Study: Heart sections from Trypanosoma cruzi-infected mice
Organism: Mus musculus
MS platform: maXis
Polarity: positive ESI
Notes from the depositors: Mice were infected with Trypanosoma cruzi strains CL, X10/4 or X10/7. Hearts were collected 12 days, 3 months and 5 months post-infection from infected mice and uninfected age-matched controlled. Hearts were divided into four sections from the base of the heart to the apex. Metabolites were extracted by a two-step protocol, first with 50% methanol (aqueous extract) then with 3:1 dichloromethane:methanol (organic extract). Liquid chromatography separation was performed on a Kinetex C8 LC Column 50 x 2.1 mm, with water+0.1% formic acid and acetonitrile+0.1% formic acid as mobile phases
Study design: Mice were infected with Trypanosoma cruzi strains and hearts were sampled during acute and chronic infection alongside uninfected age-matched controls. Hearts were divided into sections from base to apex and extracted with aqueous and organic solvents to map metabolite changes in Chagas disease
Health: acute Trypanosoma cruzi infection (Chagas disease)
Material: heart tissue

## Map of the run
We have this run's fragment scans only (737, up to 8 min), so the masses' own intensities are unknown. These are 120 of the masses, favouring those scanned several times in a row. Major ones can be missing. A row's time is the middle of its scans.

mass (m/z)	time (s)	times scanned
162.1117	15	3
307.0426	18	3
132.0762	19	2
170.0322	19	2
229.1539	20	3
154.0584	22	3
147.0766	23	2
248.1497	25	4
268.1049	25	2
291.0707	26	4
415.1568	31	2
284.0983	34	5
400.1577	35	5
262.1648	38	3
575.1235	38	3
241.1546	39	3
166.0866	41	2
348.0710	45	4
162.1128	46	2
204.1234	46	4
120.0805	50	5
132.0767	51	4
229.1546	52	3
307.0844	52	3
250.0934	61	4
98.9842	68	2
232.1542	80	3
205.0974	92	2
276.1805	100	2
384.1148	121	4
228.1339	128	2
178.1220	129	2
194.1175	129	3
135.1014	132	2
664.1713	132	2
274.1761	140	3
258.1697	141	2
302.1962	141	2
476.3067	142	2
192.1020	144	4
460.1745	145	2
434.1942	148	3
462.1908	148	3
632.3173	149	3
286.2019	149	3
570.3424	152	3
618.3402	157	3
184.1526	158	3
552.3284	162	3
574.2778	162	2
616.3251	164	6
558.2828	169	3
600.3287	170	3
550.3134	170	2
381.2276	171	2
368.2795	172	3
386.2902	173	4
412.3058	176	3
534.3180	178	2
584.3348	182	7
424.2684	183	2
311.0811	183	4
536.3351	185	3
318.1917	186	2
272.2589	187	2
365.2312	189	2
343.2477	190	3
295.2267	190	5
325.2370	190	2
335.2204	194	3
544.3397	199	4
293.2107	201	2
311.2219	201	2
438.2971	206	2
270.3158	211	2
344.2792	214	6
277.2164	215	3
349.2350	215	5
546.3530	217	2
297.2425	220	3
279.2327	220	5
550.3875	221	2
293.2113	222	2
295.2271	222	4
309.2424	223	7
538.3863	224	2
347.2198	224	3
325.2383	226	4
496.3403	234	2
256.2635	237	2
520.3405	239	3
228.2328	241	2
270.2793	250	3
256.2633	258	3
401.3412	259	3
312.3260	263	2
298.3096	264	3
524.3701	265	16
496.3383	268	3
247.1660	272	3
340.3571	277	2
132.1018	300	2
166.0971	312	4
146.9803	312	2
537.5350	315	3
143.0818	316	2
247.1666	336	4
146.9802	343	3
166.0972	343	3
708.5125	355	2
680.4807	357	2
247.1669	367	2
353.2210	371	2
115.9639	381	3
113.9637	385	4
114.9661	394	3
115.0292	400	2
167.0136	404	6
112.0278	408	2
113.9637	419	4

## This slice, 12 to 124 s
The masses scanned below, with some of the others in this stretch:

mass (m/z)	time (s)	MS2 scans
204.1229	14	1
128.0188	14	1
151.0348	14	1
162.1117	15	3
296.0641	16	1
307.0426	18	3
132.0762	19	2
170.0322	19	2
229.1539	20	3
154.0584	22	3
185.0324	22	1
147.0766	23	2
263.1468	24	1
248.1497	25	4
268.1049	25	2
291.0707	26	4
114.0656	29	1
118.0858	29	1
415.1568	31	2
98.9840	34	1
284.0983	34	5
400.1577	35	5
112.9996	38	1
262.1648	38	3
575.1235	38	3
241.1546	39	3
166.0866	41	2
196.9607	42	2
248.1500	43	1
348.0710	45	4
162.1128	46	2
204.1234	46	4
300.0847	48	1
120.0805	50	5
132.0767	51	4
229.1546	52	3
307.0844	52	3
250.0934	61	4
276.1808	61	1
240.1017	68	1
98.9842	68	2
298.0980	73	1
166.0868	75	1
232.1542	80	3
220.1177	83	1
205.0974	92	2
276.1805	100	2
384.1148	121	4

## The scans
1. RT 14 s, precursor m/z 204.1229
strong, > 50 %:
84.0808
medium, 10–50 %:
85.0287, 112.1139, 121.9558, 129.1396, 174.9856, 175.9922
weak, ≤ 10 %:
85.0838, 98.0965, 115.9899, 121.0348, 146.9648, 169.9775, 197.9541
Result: Composition C9H18NO4+; not identified further. A better scan would help confirm this. (p = 0.94).
Assigned peaks:
- 84.0808 C5H10N+
- 85.0287 C4H5O2+
- 98.0965 C6H12N+

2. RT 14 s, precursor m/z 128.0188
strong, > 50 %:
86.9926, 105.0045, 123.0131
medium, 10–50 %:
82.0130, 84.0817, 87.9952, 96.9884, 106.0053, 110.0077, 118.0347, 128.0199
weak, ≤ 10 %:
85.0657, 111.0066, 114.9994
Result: Likely magnesium adduct ion: MgC3H6NO3+. (p = 0.66)

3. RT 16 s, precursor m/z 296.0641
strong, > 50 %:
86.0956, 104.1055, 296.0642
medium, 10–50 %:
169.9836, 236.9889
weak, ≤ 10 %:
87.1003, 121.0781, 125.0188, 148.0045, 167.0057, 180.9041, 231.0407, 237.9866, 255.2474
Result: [M+K]+ of C8H20NO6P, probably Glycero-3-phosphocholine, C[N+](C)(C)CCOP(=O)([O-])OCC(O)CO. (p = 0.73).
Candidates for C8H20NO6P [M+K]+, with the chance of each:
- Glycero-3-phosphocholine, C[N+](C)(C)CCOP(=O)([O-])OCC(O)CO: 0.73
- not listed: 0.27
Assigned peaks:
- 86.0956 C5H12N+
- 104.1055 C5H14NO+ choline
- 237.9866 C4H10KNO6P+ loss of C4H10
- 296.0642 C8H20KNO6P+ (precursor)

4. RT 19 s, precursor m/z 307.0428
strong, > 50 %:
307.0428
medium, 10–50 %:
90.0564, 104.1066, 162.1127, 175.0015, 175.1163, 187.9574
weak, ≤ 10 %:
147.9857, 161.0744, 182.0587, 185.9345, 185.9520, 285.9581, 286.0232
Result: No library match. No formula scored well. Precursor loses C5H8O4 to 175.0015. Low-mass fragments fit 104.1066 C5H14NO+, 90.0564 C3H8NO2+.

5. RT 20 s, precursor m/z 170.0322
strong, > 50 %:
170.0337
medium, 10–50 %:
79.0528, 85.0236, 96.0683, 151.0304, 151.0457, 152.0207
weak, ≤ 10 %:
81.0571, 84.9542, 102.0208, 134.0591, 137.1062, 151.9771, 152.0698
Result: Composition C4H9KN3O2+; not identified further. This ion alone may not settle the call.

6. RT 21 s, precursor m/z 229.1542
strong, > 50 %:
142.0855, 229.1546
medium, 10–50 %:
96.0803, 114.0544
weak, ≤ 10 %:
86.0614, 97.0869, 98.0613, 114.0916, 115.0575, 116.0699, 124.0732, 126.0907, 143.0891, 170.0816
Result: [M]+ of C11H21N2O3; best candidate, uncertain: Tmap, CC(C(=O)N1CCCC1C(=O)[O-])[N+](C)(C)C. (p = 0.69).
Candidates, with the chance of each:
- Tmap, CC(C(=O)N1CCCC1C(=O)[O-])[N+](C)(C)C as [M]+: 0.69
- C[N+](C)(C)CCC(=O)N1CCCC1C(=O)O as [M]+ (in silico): 0.03
- not listed: 0.28
Assigned peaks:
- 96.0803 C6H10N+
- 98.0613 C5H8NO+
- 114.0544 C5H8NO2+
- 114.0916 C6H12NO+
- 116.0699 C5H10NO2+
- 142.0855 C7H12NO2+ loss of C4H9NO
- 229.1546 C11H21N2O3+ (precursor)

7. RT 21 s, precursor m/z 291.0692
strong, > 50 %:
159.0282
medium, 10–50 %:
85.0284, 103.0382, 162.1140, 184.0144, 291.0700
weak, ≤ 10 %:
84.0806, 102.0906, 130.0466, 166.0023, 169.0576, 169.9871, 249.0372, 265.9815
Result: [M+Na]+ of C10H12N4O5; best candidate, uncertain: Inosine, O=c1nc[nH]c2c1ncn2C1OC(CO)C(O)C1O. (p = 0.69). Class: Purine nucleosides. A better scan would help confirm this.
Candidates for C10H12N4O5 [M+Na]+, with the chance of each:
- Inosine, O=c1nc[nH]c2c1ncn2C1OC(CO)C(O)C1O: 0.69
- Allopurinol riboside, OCC1OC(n2ncc3c(O)ncnc32)C(O)C1O: 0.04
- not listed: 0.27
Assigned peaks:
- 84.0806 C5H10N+
- 85.0284 C4H5O2+
- 103.0382 C4H7O3+
- 291.0700 C10H12N4NaO5+ (precursor)

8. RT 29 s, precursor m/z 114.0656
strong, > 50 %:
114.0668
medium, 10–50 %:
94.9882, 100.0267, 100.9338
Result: Ion formula probably C4H8N3O+.

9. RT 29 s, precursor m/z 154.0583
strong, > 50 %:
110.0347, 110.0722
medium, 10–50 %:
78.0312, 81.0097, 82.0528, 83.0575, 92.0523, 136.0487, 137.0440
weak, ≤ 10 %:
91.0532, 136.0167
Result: Ion formula probably C4H9N3NaO2+. A better scan would help confirm this.

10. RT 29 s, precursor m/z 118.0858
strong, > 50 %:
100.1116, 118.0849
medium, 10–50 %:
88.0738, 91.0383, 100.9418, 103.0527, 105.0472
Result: Ion formula probably C5H12NO2+. A better scan would help confirm this.

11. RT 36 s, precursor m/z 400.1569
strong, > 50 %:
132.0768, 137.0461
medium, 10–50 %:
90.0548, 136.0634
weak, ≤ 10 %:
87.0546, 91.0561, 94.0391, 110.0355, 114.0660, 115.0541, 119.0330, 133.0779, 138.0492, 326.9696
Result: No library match. No formula scored well. Low-mass fragments fit 90.0548 C3H8NO2+, 87.0546 C3H7N2O+.

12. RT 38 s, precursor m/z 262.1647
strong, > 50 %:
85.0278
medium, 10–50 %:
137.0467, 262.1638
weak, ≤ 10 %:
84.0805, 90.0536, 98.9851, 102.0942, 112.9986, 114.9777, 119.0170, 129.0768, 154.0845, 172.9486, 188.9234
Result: C12H24NO5+; most likely C12H23NO5 as [M+H]+. No structure assigned. A better scan would help confirm this. (p = 0.88).
Assigned peaks:
- 84.0805 C5H10N+
- 85.0278 C4H5O2+
- 90.0536 C3H8NO2+
- 262.1638 C12H24NO5+ (precursor)

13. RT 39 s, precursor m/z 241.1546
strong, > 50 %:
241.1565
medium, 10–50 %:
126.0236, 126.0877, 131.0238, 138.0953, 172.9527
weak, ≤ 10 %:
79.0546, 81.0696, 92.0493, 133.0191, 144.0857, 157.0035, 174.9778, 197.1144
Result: Ion formula probably C12H21N2O3+. A better scan would help confirm this.

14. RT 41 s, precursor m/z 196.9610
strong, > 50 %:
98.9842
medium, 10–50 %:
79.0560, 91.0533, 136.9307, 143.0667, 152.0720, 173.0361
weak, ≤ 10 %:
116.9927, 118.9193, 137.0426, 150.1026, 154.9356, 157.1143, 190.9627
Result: Reads as inorganic or metal-containing ion. A better scan would help confirm this. (p = 0.75)

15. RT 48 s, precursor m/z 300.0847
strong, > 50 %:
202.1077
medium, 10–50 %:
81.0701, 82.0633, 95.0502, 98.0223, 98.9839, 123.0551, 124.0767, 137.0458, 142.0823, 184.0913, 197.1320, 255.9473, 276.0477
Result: C9H19NO8P+; most likely C9H18NO8P as [M+H]+. No structure assigned. (p = 0.89).
Candidates for C9H18NO8P [M+H]+, with the chance of each:
- Phosphopantothenic acid, CC(C)(COP(=O)(O)O)C(O)C(=O)NCCC(=O)O: 0.47
- CC(C)(CO)C(O)C(=O)NCCC(=O)OP(=O)(O)O: 0.07
- not listed: 0.46
Assigned peaks:
- 81.0701 C6H9+
- 82.0633 C5H8N+
- 95.0502 C6H7O+
- 98.0223 C4H4NO2+
- 98.9839 H4O4P+
- 124.0767 C7H10NO+
- 137.0458 C4H9O5+
- 202.1077 C9H16NO4+ loss of H3PO4

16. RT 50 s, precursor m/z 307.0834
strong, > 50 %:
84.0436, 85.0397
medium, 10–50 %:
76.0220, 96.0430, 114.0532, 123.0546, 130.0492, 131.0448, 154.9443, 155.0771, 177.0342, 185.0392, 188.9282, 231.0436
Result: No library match. No formula scored well. Low-mass fragments fit 85.0397 C3H5N2O+.

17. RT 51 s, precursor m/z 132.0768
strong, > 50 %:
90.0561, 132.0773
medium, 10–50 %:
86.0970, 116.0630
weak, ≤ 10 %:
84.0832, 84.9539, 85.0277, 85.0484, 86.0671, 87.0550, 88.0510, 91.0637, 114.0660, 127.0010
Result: Tentatively Creatine, CN(CC(=O)O)C(=N)N or a related isomer (C4H9N3O2, [M+H]+). (p = 0.61). Class: Carboxylic acids and derivatives.
Candidates for C4H9N3O2 [M+H]+, with the chance of each:
- Creatine, CN(CC(=O)O)C(=N)N: 0.39
- not listed: 0.61
Assigned peaks:
- 87.0550 C3H7N2O+ loss of CH3NO
- 90.0561 C3H8NO2+ loss of CH2N2
- 114.0660 C4H8N3O+ loss of H2O
- 132.0773 C4H10N3O2+ (precursor)

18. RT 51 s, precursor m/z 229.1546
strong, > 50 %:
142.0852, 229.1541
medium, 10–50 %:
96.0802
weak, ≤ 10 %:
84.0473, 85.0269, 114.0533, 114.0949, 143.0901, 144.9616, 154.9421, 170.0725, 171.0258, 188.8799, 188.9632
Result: C11H21N2O3+; most likely C11H20N2O3 as [M+H]+. No structure assigned. A better scan would help confirm this. (p = 0.75).
Assigned peaks:
- 85.0269 C4H5O2+
- 96.0802 C6H10N+
- 114.0533 C5H8NO2+
- 142.0852 C7H12NO2+ loss of C4H9NO
- 229.1541 C11H21N2O3+ (precursor)

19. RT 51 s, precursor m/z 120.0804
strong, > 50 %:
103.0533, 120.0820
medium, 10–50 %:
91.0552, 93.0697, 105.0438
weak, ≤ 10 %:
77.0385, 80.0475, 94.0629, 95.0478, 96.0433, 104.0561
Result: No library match. No formula scored well. Precursor loses NH3 to 103.0533, HCN to 93.0697.

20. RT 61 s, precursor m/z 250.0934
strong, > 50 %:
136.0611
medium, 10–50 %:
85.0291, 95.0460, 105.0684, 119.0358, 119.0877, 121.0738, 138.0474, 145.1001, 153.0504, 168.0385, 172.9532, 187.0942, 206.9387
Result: Ion formula probably C10H12N5O3+. (p = 0.68).
Assigned peaks:
- 85.0291 C4H5O2+
- 119.0358 C5H3N4+
- 136.0611 C5H6N5+
- 168.0385 C6H6N3O3+ loss of C4H6N2

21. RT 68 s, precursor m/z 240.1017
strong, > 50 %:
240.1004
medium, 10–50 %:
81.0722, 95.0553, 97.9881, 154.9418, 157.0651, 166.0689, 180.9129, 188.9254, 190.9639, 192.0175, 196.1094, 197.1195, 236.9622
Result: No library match. No formula scored well.

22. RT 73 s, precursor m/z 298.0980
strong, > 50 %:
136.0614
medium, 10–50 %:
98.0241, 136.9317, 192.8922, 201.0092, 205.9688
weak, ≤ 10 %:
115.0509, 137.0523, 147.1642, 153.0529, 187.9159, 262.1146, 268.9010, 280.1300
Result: Tentatively 5'-methylthioadenosine, CSCC1OC(n2cnc3c(N)ncnc32)C(O)C1O or a related isomer (C11H15N5O3S, [M+H]+). A better scan would help confirm this. (p = 0.70).
Candidates for C11H15N5O3S [M+H]+, with the chance of each:
- 5'-methylthioadenosine, CSCC1OC(n2cnc3c(N)ncnc32)C(O)C1O: 0.32
- CSC1C(O)C(CO)OC1n1cnc2c(N)ncnc21: 0.09
- not listed: 0.59
Assigned peaks:
- 98.0241 C4H4NO2+
- 115.0509 C4H7N2O2+
- 136.0614 C5H6N5+

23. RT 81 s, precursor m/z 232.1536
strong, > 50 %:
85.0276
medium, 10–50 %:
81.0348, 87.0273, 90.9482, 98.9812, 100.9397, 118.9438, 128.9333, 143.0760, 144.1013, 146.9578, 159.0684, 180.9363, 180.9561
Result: Ion formula probably C11H22NO4+. Some main peaks are unassigned, so the spectrum may be mixed.

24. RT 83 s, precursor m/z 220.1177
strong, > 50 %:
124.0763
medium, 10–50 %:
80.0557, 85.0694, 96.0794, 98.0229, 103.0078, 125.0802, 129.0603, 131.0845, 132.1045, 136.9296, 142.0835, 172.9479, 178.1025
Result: [M+H]+ of C9H17NO5; best candidate, uncertain: pantothenic acid, CC(C)(CO)C(O)C(=O)NCCC(=O)O.

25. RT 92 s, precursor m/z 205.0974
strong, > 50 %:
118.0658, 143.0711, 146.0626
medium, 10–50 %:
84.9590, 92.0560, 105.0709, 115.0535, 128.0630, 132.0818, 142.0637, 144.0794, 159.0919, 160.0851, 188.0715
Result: [M+H]+ of C11H12N2O2; best candidate, uncertain: Tryptophan, NC(Cc1c[nH]c2ccccc12)C(=O)O. (p = 0.58).
Candidates for C11H12N2O2 [M+H]+, with the chance of each:
- Tryptophan, NC(Cc1c[nH]c2ccccc12)C(=O)O: 0.58
- 2-amino-3-(3H-indol-3-yl)propanoic acid, NC(CC1C=Nc2ccccc21)C(=O)O: 0.04
- not listed: 0.38
Assigned peaks:
- 105.0709 C8H9+
- 115.0535 C9H7+ loss of C2H6N2O2
- 118.0658 C8H8N+ loss of C3H5NO2
- 132.0818 C9H10N+ loss of C2H3NO2
- 142.0637 C10H8N+ loss of CH5NO2
- 144.0794 C10H10N+ loss of CH3NO2
- 159.0919 C10H11N2+ loss of CH2O2
- 188.0715 C11H10NO2+ loss of NH3

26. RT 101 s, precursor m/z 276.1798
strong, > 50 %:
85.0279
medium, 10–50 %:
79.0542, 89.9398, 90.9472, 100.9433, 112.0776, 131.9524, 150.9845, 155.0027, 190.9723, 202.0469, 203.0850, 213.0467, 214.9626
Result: Ion formula probably C13H26NO5+. A better scan would help confirm this. Some main peaks are unassigned, so the spectrum may be mixed.

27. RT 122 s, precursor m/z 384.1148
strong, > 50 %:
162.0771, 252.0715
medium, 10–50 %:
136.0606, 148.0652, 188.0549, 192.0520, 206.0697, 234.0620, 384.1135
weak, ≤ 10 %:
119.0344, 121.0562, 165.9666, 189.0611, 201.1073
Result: [M+H]+ of C14H17N5O8, probably S-N6-succinyladenosine, O=C(O)CC(Nc1ncnc2c1ncn2C1OC(CO)C(O)C1O)C(=O)O. (p = 0.89). Class: Purine nucleosides.
Candidates for C14H17N5O8 [M+H]+, with the chance of each:
- S-N6-succinyladenosine, O=C(O)CC(Nc1ncnc2c1ncn2C1OC(CO)C(O)C1O)C(=O)O: 0.89
- not listed: 0.11
Assigned peaks:
- 192.0520 C7H6N5O2+
- 206.0697 C13H8N3+
- 384.1135 C14H18N5O8+ (precursor)

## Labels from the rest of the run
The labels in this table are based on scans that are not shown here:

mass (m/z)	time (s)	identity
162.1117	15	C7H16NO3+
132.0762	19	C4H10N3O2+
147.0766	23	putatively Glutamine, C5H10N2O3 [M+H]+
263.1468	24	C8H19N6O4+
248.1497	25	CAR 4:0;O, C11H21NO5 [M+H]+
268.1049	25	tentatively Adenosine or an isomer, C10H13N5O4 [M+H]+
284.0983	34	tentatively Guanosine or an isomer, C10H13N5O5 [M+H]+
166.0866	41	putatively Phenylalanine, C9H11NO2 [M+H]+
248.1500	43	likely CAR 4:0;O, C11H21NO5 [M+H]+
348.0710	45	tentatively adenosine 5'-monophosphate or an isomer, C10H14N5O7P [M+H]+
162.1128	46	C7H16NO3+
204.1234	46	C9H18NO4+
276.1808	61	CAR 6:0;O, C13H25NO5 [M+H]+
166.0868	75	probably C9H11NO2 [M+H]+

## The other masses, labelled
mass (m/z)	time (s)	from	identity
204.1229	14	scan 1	probably C9H18NO4+
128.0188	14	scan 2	probably a magnesium adduct ion
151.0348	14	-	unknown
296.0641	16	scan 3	likely Glycero-3-phosphocholine, C8H20NO6P [M+K]+
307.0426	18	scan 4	unknown
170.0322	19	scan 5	probably C4H9KN3O2+
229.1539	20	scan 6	tentatively Tmap, C11H21N2O3 [M]+
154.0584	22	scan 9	tentatively C4H9N3NaO2+
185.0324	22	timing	probably [M+K]+ of the molecule that gives 147.0766 (putatively Glutamine)
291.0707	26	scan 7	tentatively Inosine, C10H12N4O5 [M+Na]+
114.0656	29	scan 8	tentatively C4H8N3O+
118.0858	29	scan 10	tentatively C5H12NO2+
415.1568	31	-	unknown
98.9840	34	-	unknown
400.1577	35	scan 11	unknown
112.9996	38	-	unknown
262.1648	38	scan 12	probably C12H23NO5 [M+H]+
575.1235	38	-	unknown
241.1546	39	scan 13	tentatively C12H21N2O3+
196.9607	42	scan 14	probably an inorganic or metal-containing ion
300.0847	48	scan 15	probably C9H18NO8P [M+H]+
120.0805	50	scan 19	unknown
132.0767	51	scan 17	tentatively Creatine or an isomer, C4H9N3O2 [M+H]+
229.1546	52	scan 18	probably C11H20N2O3 [M+H]+
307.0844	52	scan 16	unknown
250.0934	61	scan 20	tentatively C10H12N5O3+
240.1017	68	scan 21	unknown
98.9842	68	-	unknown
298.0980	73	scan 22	tentatively 5'-methylthioadenosine or an isomer, C11H15N5O3S [M+H]+
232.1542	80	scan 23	tentatively C11H22NO4+ (the spectrum may be mixed)
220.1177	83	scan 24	tentatively pantothenic acid, C9H17NO5 [M+H]+
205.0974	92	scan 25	tentatively Tryptophan, C11H12N2O2 [M+H]+
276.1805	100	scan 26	tentatively C13H26NO5+ (the spectrum may be mixed)
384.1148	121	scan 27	likely S-N6-succinyladenosine, C14H17N5O8 [M+H]+

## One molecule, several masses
- At 23 s, 2 masses probably come from one molecule, putatively Glutamine (C5H10N2O3): 147.0766 [M+H]+ and 185.0324 [M+K]+.